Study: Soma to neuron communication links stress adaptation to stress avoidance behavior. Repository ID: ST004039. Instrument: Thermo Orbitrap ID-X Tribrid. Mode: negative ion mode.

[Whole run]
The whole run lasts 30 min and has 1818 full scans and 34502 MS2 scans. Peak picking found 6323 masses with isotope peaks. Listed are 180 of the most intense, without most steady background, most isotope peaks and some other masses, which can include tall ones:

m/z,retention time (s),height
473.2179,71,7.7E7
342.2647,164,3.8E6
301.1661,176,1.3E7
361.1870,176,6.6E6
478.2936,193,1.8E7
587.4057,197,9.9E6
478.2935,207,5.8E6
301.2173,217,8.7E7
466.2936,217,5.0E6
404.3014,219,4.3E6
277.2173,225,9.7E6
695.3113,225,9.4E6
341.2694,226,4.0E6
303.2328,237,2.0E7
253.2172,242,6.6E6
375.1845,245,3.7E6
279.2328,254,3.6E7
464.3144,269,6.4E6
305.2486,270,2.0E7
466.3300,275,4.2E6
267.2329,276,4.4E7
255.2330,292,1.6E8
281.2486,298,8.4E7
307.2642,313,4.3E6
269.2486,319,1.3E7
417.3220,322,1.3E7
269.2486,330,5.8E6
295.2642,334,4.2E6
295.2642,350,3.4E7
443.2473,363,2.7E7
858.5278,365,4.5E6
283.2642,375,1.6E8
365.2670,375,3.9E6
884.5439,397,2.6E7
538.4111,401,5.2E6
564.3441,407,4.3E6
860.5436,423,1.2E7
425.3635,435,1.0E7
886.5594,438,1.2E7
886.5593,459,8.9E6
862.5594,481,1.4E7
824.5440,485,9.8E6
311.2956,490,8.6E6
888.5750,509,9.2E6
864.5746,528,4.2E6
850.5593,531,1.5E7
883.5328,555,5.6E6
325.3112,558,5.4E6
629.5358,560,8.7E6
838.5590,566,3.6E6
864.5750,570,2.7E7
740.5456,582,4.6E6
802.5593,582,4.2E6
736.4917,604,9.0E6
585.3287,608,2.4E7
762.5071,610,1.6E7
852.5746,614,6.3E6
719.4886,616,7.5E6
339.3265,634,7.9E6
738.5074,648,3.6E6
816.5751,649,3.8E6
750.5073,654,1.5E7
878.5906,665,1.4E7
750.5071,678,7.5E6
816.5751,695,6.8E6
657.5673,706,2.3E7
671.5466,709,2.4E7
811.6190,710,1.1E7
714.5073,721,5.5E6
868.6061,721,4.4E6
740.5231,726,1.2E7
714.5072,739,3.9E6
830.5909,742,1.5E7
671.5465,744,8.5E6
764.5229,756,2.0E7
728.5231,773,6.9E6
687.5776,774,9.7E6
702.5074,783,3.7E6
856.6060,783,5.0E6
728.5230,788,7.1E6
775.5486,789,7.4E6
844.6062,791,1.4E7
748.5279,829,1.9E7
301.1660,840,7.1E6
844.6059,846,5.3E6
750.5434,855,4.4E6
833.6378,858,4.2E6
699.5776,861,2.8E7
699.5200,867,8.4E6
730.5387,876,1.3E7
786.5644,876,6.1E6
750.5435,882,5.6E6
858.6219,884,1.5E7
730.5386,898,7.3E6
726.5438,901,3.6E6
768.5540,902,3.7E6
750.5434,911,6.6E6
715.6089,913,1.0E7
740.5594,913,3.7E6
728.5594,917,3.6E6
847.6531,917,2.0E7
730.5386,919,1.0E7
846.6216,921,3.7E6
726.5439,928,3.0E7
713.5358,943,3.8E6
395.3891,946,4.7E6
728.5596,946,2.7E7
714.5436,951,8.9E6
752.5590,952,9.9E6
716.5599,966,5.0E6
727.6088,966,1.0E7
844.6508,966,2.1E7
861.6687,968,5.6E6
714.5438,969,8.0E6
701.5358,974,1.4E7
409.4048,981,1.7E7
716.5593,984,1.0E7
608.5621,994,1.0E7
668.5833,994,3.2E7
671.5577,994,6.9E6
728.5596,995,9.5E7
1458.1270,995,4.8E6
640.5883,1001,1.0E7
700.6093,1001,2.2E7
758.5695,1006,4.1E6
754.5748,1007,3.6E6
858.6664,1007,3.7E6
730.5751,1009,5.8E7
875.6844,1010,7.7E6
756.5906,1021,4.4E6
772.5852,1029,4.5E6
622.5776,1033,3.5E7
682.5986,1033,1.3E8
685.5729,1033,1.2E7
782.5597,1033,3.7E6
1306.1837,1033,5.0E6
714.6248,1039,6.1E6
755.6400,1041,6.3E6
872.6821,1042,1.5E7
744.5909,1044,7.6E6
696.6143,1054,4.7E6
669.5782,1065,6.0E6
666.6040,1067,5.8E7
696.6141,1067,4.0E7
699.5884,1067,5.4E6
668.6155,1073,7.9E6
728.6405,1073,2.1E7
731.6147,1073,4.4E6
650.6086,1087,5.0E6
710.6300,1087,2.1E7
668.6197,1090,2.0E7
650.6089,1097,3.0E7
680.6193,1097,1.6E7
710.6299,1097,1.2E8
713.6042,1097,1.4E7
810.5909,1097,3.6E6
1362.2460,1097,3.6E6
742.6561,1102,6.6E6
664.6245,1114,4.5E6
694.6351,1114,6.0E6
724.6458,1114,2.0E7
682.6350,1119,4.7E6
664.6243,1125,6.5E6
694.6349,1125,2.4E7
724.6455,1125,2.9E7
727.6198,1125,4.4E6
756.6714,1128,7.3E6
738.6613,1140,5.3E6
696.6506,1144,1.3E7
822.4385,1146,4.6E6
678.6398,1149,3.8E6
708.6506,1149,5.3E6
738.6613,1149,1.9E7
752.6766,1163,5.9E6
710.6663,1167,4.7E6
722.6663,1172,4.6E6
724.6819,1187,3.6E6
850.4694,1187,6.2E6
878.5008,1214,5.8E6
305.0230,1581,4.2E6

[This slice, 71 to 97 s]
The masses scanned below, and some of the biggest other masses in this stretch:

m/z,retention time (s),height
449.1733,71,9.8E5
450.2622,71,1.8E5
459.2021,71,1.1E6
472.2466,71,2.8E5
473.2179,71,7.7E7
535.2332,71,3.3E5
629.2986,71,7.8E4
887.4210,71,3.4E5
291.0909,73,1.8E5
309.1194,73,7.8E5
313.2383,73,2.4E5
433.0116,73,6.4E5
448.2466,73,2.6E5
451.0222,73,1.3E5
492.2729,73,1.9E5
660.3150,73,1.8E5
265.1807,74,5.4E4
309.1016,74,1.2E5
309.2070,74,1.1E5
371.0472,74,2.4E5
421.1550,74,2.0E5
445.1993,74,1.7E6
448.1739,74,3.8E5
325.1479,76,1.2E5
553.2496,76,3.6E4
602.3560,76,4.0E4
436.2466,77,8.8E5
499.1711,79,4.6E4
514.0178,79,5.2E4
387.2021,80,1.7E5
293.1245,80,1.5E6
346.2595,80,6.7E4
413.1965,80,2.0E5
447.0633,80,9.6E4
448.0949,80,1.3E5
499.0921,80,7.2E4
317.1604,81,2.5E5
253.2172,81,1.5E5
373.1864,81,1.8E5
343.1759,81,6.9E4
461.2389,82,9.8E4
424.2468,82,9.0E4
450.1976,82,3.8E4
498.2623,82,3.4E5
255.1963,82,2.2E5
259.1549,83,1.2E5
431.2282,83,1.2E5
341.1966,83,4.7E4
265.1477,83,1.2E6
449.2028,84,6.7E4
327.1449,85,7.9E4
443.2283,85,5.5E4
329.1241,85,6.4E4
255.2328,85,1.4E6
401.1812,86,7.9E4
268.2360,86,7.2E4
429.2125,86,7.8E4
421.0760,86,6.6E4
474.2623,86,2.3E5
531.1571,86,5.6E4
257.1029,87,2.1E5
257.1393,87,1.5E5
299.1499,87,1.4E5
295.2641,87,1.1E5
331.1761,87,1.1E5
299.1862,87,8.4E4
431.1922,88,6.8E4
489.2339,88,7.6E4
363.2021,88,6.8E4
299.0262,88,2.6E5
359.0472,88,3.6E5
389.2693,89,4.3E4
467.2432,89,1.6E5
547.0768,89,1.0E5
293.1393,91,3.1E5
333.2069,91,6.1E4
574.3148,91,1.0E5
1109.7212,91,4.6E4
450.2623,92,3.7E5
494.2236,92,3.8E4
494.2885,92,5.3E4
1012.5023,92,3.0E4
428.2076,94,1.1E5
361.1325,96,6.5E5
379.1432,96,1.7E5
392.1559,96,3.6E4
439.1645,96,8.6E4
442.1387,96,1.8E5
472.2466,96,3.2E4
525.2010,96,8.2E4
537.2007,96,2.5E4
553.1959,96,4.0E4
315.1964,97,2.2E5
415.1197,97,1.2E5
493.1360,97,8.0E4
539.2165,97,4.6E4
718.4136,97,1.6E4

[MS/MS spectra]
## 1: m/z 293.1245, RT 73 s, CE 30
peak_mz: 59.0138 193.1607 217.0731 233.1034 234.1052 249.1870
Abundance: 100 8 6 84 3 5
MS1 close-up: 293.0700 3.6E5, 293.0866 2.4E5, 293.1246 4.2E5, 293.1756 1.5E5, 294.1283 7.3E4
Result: Best ion formula, uncertain: C12H21O8-. This ion alone may not settle the call. (p = 0.53) The spectrum may be mixed.
Assigned peaks: m/z 59.0138 C2H3O2- | m/z 233.1034 C10H17O6- (C2H4O2 lost)

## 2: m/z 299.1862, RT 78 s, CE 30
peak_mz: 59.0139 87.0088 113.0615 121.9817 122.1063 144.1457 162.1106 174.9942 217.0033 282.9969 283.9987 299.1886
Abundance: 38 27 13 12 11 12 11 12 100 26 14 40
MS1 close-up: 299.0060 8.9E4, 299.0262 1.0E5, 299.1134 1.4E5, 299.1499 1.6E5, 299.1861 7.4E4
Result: Ion formula C16H27O5-; adduct and structure open. This ion alone may not settle the call. The spectrum may be mixed.

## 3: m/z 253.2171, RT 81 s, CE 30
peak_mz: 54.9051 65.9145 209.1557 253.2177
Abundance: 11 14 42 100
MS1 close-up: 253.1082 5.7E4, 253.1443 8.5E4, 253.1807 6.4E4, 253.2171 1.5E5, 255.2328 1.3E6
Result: Ion formula C16H29O2-; adduct and structure open. The spectrum may be mixed.

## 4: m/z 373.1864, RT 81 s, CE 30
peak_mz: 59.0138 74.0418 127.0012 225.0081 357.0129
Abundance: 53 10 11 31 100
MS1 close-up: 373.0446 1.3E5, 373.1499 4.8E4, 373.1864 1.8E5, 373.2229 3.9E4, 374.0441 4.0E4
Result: Ion formula C18H29O8-; adduct and structure open. A better scan would help confirm this. Much of the strong signal is not assigned to this ion. The spectrum may be mixed.

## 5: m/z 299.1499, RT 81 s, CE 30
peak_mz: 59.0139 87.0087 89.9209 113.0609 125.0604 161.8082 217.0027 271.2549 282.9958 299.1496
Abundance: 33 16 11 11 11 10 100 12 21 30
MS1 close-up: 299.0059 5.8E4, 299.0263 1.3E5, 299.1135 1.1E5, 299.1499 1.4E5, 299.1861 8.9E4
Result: Ion formula C15H23O6-; adduct and structure open. This ion alone may not settle the call. The spectrum may be mixed.

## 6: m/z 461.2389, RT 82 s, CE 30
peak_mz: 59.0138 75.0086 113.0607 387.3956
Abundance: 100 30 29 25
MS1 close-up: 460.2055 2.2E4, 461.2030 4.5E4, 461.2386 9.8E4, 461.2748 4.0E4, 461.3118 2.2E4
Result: Best ion formula, uncertain: C22H37O10-. (p = 0.89) The spectrum may be mixed.
Assigned peaks: m/z 59.0138 C2H3O2- | m/z 75.0086 C2H3O3- | m/z 113.0607 C6H9O2-

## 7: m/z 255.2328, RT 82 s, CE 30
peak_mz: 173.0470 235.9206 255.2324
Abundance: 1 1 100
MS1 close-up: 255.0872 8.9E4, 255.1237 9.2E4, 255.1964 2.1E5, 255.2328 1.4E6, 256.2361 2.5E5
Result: Best ion formula, uncertain: C16H31O2-. A better scan would help confirm this.

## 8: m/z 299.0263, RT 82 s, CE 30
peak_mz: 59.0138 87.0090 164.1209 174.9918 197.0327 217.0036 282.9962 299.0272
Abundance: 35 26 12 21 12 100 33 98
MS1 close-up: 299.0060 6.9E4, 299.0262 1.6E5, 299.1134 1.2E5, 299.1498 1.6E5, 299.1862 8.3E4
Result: Unknown. The spectrum may be mixed.

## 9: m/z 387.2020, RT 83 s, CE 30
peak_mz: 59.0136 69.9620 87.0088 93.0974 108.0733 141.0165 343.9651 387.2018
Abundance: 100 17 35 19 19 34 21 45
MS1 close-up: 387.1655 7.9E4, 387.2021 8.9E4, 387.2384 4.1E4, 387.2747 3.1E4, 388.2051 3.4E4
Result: Best ion formula, uncertain: C19H31O8-. A better scan would help confirm this. (p = 0.83) The spectrum may be mixed.
Assigned peaks: m/z 59.0136 C2H3O2- | m/z 87.0088 C3H3O3- | m/z 387.2018 precursor

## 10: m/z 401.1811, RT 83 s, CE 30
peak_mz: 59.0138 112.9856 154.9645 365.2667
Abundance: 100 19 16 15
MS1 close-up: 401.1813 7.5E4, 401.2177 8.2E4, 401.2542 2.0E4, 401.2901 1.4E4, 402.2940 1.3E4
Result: Ion formula C19H29O9-; adduct and structure open. A better scan would help confirm this. (p = 0.94) The spectrum may be mixed.
Assigned peaks: m/z 59.0138 C2H3O2-

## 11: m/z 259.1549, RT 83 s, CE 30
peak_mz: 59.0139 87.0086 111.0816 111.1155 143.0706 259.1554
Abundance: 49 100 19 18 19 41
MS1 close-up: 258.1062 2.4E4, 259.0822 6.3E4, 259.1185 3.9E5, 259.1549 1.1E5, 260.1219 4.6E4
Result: Likely formula C12H22O3 ([M+HCOO]-, ion C13H23O5-). (p = 0.72) The spectrum may be mixed.
Assigned peaks: m/z 59.0139 C2H3O2- | m/z 87.0086 C3H3O3- (C10H20O2 lost) | m/z 111.0816 C7H11O- (C6H12O4 lost) | m/z 143.0706 C7H11O3- (C6H12O2 lost) | m/z 259.1554 precursor

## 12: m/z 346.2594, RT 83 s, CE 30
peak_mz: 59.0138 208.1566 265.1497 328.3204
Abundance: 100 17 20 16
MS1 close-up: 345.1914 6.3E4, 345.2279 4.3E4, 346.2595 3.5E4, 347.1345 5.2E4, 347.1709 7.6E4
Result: Ion formula C18H36NO5-; adduct and structure open. (p = 0.95).
Assigned peaks: m/z 59.0138 C2H3O2-

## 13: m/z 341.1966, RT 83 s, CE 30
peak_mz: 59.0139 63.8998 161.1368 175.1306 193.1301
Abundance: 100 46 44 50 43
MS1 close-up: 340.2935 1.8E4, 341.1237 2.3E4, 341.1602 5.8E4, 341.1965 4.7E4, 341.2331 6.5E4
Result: Best ion formula, uncertain: C18H29O6-. Much of the strong signal is not assigned to this ion. The spectrum may be mixed.

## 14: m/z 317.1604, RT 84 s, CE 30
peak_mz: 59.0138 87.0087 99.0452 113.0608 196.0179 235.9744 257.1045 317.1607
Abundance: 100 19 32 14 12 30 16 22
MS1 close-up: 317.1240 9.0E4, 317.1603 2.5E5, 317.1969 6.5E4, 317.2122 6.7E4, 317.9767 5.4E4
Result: Best ion formula, uncertain: C15H25O7-. (p = 0.84) The spectrum may be mixed.
Assigned peaks: m/z 59.0138 C2H3O2- | m/z 87.0087 C3H3O3- | m/z 99.0452 C5H7O2- | m/z 113.0608 C6H9O2- | m/z 317.1607 precursor

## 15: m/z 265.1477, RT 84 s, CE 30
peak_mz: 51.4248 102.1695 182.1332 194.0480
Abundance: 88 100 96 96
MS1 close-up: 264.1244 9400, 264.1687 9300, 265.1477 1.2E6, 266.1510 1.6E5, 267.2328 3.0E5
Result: Ion formula C12H25O4S-; adduct and structure open. A better scan would help confirm this. Much of the strong signal is not assigned to this ion.

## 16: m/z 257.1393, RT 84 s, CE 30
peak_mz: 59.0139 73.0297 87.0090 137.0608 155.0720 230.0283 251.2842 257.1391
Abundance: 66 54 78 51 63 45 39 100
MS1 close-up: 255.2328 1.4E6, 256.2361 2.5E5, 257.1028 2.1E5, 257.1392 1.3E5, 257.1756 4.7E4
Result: Best ion formula, uncertain: C13H21O5-. (p = 0.88) The spectrum may be mixed.
Assigned peaks: m/z 59.0139 C2H3O2- (C11H18O3 lost) | m/z 73.0297 C3H5O2- (C10H16O3 lost) | m/z 87.0090 C3H3O3- (C10H18O2 lost) | m/z 137.0608 C8H9O2- (C5H12O3 lost) | m/z 155.0720 C8H11O3- (C5H10O2 lost) | m/z 257.1391 precursor
Possible structures for C13H22O5 [M-H]- (probability): CC1=CC(=O)CC(C)(C)C1(O)C(O)C(O)C(C)O, p=6% | (2-ethoxy-1,5-dioxooctan-2-yl) propanoate, CCCC(=O)CCC(C=O)(OCC)OC(=O)CC, p=5% | something else, p=89%

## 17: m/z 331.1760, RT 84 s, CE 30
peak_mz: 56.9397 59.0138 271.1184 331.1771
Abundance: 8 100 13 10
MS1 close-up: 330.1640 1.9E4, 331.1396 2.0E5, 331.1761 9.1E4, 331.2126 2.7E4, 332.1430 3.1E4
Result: Best ion formula, uncertain: C16H27O7-. (p = 0.89) The spectrum may be mixed.
Assigned peaks: m/z 59.0138 C2H3O2- | m/z 271.1184 C13H19O6- (C3H8O lost) | m/z 331.1771 precursor

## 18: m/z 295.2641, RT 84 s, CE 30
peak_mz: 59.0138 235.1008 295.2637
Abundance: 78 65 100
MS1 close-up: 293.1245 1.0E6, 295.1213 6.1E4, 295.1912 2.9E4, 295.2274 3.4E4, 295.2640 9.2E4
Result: Best ion formula, uncertain: C19H35O2-. A better scan would help confirm this. (p = 0.78) The spectrum may be mixed.
Assigned peaks: m/z 59.0138 C2H3O2- | m/z 295.2637 precursor

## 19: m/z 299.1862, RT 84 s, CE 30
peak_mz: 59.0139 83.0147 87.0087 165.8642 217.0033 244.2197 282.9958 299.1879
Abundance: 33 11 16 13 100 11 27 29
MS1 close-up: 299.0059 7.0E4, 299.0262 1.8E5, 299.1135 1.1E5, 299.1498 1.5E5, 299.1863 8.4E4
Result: Ion formula C16H27O5-; adduct and structure open. This ion alone may not settle the call. The spectrum may be mixed.

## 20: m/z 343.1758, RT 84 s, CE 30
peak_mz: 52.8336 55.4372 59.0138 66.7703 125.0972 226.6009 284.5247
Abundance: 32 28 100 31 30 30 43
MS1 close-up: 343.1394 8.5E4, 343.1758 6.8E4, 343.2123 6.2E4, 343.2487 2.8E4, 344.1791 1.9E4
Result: Ion formula C17H27O7-; adduct and structure open. A better scan would help confirm this. Much of the strong signal is not assigned to this ion. The spectrum may be mixed.

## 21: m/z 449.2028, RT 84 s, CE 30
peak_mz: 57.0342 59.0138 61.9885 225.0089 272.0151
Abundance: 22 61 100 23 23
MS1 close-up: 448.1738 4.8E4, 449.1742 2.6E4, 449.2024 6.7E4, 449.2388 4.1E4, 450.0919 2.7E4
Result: Ion formula C20H33O11-; adduct and structure open. This ion alone may not settle the call. Much of the strong signal is not assigned to this ion. The spectrum may be mixed.

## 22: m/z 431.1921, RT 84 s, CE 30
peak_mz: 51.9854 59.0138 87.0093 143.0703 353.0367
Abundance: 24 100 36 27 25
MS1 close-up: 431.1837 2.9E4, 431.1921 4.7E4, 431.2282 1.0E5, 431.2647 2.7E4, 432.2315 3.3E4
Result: Best ion formula, uncertain: C20H31O10-. (p = 0.66) The spectrum may be mixed.
Assigned peaks: m/z 59.0138 C2H3O2- | m/z 87.0093 C3H3O3-

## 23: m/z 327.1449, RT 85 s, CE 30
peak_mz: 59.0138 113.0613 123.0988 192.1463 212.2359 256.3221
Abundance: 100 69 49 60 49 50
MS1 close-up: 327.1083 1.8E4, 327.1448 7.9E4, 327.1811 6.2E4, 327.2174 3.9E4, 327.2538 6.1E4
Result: Best ion formula, uncertain: C16H23O7-. A better scan would help confirm this. The spectrum may be mixed.

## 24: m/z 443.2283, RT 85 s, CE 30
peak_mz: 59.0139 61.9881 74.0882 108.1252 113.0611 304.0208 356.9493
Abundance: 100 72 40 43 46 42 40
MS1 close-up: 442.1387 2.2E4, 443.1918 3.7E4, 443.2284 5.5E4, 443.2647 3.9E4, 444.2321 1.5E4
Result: Best ion formula, uncertain: C22H35O9-. This ion alone may not settle the call. Much of the strong signal is not assigned to this ion. The spectrum may be mixed.

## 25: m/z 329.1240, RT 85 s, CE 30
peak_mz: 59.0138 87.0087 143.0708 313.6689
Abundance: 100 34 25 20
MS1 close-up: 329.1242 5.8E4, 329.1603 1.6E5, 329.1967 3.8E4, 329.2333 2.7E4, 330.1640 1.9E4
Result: Ion formula C15H21O8-; adduct and structure open. A better scan would help confirm this. (p = 0.92) The spectrum may be mixed.
Assigned peaks: m/z 59.0138 C2H3O2- | m/z 87.0087 C3H3O3- | m/z 143.0708 C7H11O3- (C8H10O5 lost)

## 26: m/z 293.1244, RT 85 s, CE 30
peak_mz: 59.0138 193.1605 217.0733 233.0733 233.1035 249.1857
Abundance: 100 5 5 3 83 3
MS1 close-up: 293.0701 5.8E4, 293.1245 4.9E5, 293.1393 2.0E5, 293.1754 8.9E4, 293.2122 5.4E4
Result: Best ion formula, uncertain: C12H21O8-. This ion alone may not settle the call. (p = 0.84).
Assigned peaks: m/z 59.0138 C2H3O2- | m/z 233.1035 C10H17O6- (C2H4O2 lost)

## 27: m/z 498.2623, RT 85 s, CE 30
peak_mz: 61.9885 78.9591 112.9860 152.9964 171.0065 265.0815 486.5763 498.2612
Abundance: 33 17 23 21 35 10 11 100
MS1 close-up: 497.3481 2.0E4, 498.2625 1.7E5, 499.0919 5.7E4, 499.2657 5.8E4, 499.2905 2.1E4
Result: Best ion formula, uncertain: C25H41NO7P-. (p = 0.89). Class: Glycerophospholipids.
Assigned peaks: m/z 78.9591 O3P- | m/z 152.9964 C3H6O5P- | m/z 171.0065 C3H8O6P- | m/z 498.2612 precursor

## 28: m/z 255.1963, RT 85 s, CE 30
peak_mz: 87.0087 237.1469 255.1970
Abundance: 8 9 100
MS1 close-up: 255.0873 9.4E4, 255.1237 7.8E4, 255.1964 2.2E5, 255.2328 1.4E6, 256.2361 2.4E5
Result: Best ion formula, uncertain: C15H27O3-. A better scan would help confirm this. The spectrum may be mixed.

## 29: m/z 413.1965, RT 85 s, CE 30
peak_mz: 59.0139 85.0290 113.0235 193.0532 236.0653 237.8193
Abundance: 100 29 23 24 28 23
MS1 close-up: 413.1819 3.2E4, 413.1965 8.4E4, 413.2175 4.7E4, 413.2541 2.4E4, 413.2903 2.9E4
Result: Best ion formula, uncertain: C24H29O6-. (p = 0.63) The spectrum may be mixed.
Assigned peaks: m/z 59.0139 C2H3O2- | m/z 85.0290 C4H5O2- | m/z 113.0235 C5H5O3-

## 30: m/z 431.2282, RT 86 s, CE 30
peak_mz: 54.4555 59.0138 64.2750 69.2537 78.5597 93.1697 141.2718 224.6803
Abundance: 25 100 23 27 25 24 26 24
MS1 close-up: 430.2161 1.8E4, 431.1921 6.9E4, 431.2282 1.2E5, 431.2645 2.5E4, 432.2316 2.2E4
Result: Ion formula C21H35O9-; adduct and structure open. A better scan would help confirm this. Much of the strong signal is not assigned to this ion. The spectrum may be mixed.

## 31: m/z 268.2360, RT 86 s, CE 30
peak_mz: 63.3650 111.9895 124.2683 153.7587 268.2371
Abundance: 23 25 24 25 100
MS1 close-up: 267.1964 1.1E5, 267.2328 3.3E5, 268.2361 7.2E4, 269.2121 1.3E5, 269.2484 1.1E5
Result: Best ion formula, uncertain: C17H31O2-. The selected precursor is its M+1 isotope peak.

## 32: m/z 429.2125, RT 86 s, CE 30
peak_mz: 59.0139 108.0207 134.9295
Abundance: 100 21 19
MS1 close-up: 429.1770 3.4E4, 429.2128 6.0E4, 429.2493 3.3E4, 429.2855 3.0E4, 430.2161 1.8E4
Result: Best ion formula, uncertain: C21H33O9-. A better scan would help confirm this. (p = 0.71) The spectrum may be mixed.
Assigned peaks: m/z 59.0139 C2H3O2- | m/z 108.0207 C6H4O2-•

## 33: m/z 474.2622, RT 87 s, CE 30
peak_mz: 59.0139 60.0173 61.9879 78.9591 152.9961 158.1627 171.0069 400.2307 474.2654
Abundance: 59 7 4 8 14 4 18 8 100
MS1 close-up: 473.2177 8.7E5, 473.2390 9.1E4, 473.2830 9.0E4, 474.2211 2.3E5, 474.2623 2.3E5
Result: Best ion formula, uncertain: C23H41NO7P-. (p = 0.66) The spectrum may be mixed.
Assigned peaks: m/z 59.0139 C2H3O2- | m/z 78.9591 O3P- | m/z 152.9961 C3H6O5P- | m/z 171.0069 C3H8O6P- | m/z 474.2654 precursor
Possible structures for C23H42NO7P [M-H]- (probability): GP-NAE 18:3, CCC=CCC=CCC=CCCCCCCCC(=O)NCCOP(=O)(O)OCC(O)CO, p=49% | something else, p=51%

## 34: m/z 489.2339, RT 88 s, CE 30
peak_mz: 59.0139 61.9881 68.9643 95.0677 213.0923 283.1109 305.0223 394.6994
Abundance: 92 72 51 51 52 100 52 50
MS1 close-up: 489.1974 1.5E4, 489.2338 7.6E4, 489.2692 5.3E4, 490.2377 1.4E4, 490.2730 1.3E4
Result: Best ion formula, uncertain: C23H37O11-. This ion alone may not settle the call. Much of the strong signal is not assigned to this ion.

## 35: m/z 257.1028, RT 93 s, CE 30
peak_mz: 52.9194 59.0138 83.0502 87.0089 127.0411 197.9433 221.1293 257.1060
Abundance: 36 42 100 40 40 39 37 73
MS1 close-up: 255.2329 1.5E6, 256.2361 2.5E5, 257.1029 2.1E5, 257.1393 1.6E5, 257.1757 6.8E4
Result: Ion formula C12H17O6-; adduct and structure open. (p = 0.95).
Assigned peaks: m/z 59.0138 C2H3O2- (C10H14O4 lost) | m/z 83.0502 C5H7O- (C7H10O5 lost) | m/z 87.0089 C3H3O3- (C9H14O3 lost) | m/z 127.0411 C6H7O3- (C6H10O3 lost) | m/z 257.1060 precursor

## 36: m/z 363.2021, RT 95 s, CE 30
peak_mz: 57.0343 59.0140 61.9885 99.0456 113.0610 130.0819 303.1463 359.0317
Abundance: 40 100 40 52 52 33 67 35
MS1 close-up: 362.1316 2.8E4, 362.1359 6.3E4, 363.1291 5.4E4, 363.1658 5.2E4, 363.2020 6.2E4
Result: Ion formula C17H31O8-; adduct and structure open. (p = 0.94).
Assigned peaks: m/z 57.0343 C3H5O- | m/z 59.0140 C2H3O2- | m/z 99.0456 C5H7O2- | m/z 113.0610 C6H9O2-

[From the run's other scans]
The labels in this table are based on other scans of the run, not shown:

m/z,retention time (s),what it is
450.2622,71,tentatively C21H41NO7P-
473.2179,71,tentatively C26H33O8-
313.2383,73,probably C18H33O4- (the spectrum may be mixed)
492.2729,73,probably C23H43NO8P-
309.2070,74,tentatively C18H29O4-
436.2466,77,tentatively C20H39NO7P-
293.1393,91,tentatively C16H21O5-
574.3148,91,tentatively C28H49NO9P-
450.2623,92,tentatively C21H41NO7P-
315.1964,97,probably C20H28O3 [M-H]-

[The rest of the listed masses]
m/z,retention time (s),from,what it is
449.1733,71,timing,probably [M+Cl]- of the molecule that gives 473.2179 (tentatively C24H30O6)
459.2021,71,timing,probably [M+HCOO]- of the molecule that gives 473.2179 (tentatively C24H30O6)
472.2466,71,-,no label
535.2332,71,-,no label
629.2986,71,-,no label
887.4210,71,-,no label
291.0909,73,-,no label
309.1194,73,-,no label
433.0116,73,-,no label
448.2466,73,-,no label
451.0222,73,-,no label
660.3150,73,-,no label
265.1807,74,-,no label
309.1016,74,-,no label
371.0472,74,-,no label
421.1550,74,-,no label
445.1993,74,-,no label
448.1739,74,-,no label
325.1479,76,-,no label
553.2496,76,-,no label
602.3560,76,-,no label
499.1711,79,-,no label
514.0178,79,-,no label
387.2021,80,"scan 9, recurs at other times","tentatively C19H31O8- (the spectrum may be mixed) (perhaps background, or a peak's tail)"
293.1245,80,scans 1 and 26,tentatively C12H21O8- (the spectrum may be mixed)
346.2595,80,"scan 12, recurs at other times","C18H36NO5- (perhaps background, or a peak's tail)"
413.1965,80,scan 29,tentatively C24H29O6- (the spectrum may be mixed)
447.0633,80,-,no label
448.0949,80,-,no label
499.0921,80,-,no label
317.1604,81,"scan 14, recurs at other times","tentatively C15H25O7- (the spectrum may be mixed) (perhaps background, or a peak's tail)"
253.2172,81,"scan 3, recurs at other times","probably C16H29O2- (the spectrum may be mixed) (perhaps background, or a peak's tail)"
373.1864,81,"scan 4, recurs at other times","probably C18H29O8- (the spectrum may be mixed) (perhaps background, or a peak's tail)"
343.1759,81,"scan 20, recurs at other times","probably C17H27O7- (the spectrum may be mixed) (perhaps background, or a peak's tail)"
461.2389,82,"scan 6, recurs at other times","tentatively C22H37O10- (the spectrum may be mixed) (perhaps background, or a peak's tail)"
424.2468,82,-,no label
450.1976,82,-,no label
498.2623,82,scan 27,tentatively C25H41NO7P-
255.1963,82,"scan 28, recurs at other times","tentatively C15H27O3- (the spectrum may be mixed) (perhaps background, or a peak's tail)"
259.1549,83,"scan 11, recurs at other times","probably C12H22O3 [M+HCOO]- (the spectrum may be mixed) (perhaps background, or a peak's tail)"
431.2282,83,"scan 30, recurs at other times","probably C21H35O9- (the spectrum may be mixed) (perhaps background, or a peak's tail)"
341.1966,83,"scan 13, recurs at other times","tentatively C18H29O6- (the spectrum may be mixed) (perhaps background, or a peak's tail)"
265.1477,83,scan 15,probably C12H25O4S- (the spectrum may be mixed)
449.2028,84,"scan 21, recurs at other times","probably C20H33O11- (the spectrum may be mixed) (perhaps background, or a peak's tail)"
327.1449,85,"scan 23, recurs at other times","tentatively C16H23O7- (the spectrum may be mixed) (perhaps background, or a peak's tail)"
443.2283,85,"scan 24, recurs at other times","tentatively C22H35O9- (the spectrum may be mixed) (perhaps background, or a peak's tail)"
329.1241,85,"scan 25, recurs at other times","probably C15H21O8- (the spectrum may be mixed) (perhaps background, or a peak's tail)"
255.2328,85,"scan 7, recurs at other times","tentatively C16H31O2- (perhaps background, or a peak's tail)"
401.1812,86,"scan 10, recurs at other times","probably C19H29O9- (the spectrum may be mixed) (perhaps background, or a peak's tail)"
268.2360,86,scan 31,perhaps an isotope peak of C17H31O2-
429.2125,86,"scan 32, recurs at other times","tentatively C21H33O9- (the spectrum may be mixed) (perhaps background, or a peak's tail)"
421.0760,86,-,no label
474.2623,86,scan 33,tentatively C23H41NO7P- (the spectrum may be mixed)
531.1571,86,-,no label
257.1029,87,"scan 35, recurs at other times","C12H17O6- (perhaps background, or a peak's tail)"
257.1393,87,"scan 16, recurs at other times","tentatively C13H21O5- (the spectrum may be mixed) (perhaps background, or a peak's tail)"
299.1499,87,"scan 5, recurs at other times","probably C15H23O6- (the spectrum may be mixed) (perhaps background, or a peak's tail)"
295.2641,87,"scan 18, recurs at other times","tentatively C19H35O2- (the spectrum may be mixed) (perhaps background, or a peak's tail)"
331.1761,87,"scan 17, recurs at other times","tentatively C16H27O7- (the spectrum may be mixed) (perhaps background, or a peak's tail)"
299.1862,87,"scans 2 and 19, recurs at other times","probably C16H27O5- (the spectrum may be mixed) (perhaps background, or a peak's tail)"
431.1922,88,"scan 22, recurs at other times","tentatively C20H31O10- (the spectrum may be mixed) (perhaps background, or a peak's tail)"
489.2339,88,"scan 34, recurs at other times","tentatively C23H37O11- (the spectrum may be mixed) (perhaps background, or a peak's tail)"
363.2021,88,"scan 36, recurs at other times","C17H31O8- (perhaps background, or a peak's tail)"
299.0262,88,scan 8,no label
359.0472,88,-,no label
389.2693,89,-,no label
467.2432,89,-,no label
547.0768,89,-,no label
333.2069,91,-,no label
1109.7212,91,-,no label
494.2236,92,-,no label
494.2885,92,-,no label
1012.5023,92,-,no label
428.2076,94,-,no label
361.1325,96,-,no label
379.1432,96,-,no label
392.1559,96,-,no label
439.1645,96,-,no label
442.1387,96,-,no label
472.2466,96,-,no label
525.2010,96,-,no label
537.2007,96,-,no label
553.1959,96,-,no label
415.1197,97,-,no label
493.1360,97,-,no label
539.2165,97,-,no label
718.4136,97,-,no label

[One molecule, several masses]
- At 71 s, 3 masses probably come from one molecule, C24H30O6: 473.2179 [M+CH3COO]-, 459.2021 [M+HCOO]- and 449.1733 [M+Cl]-.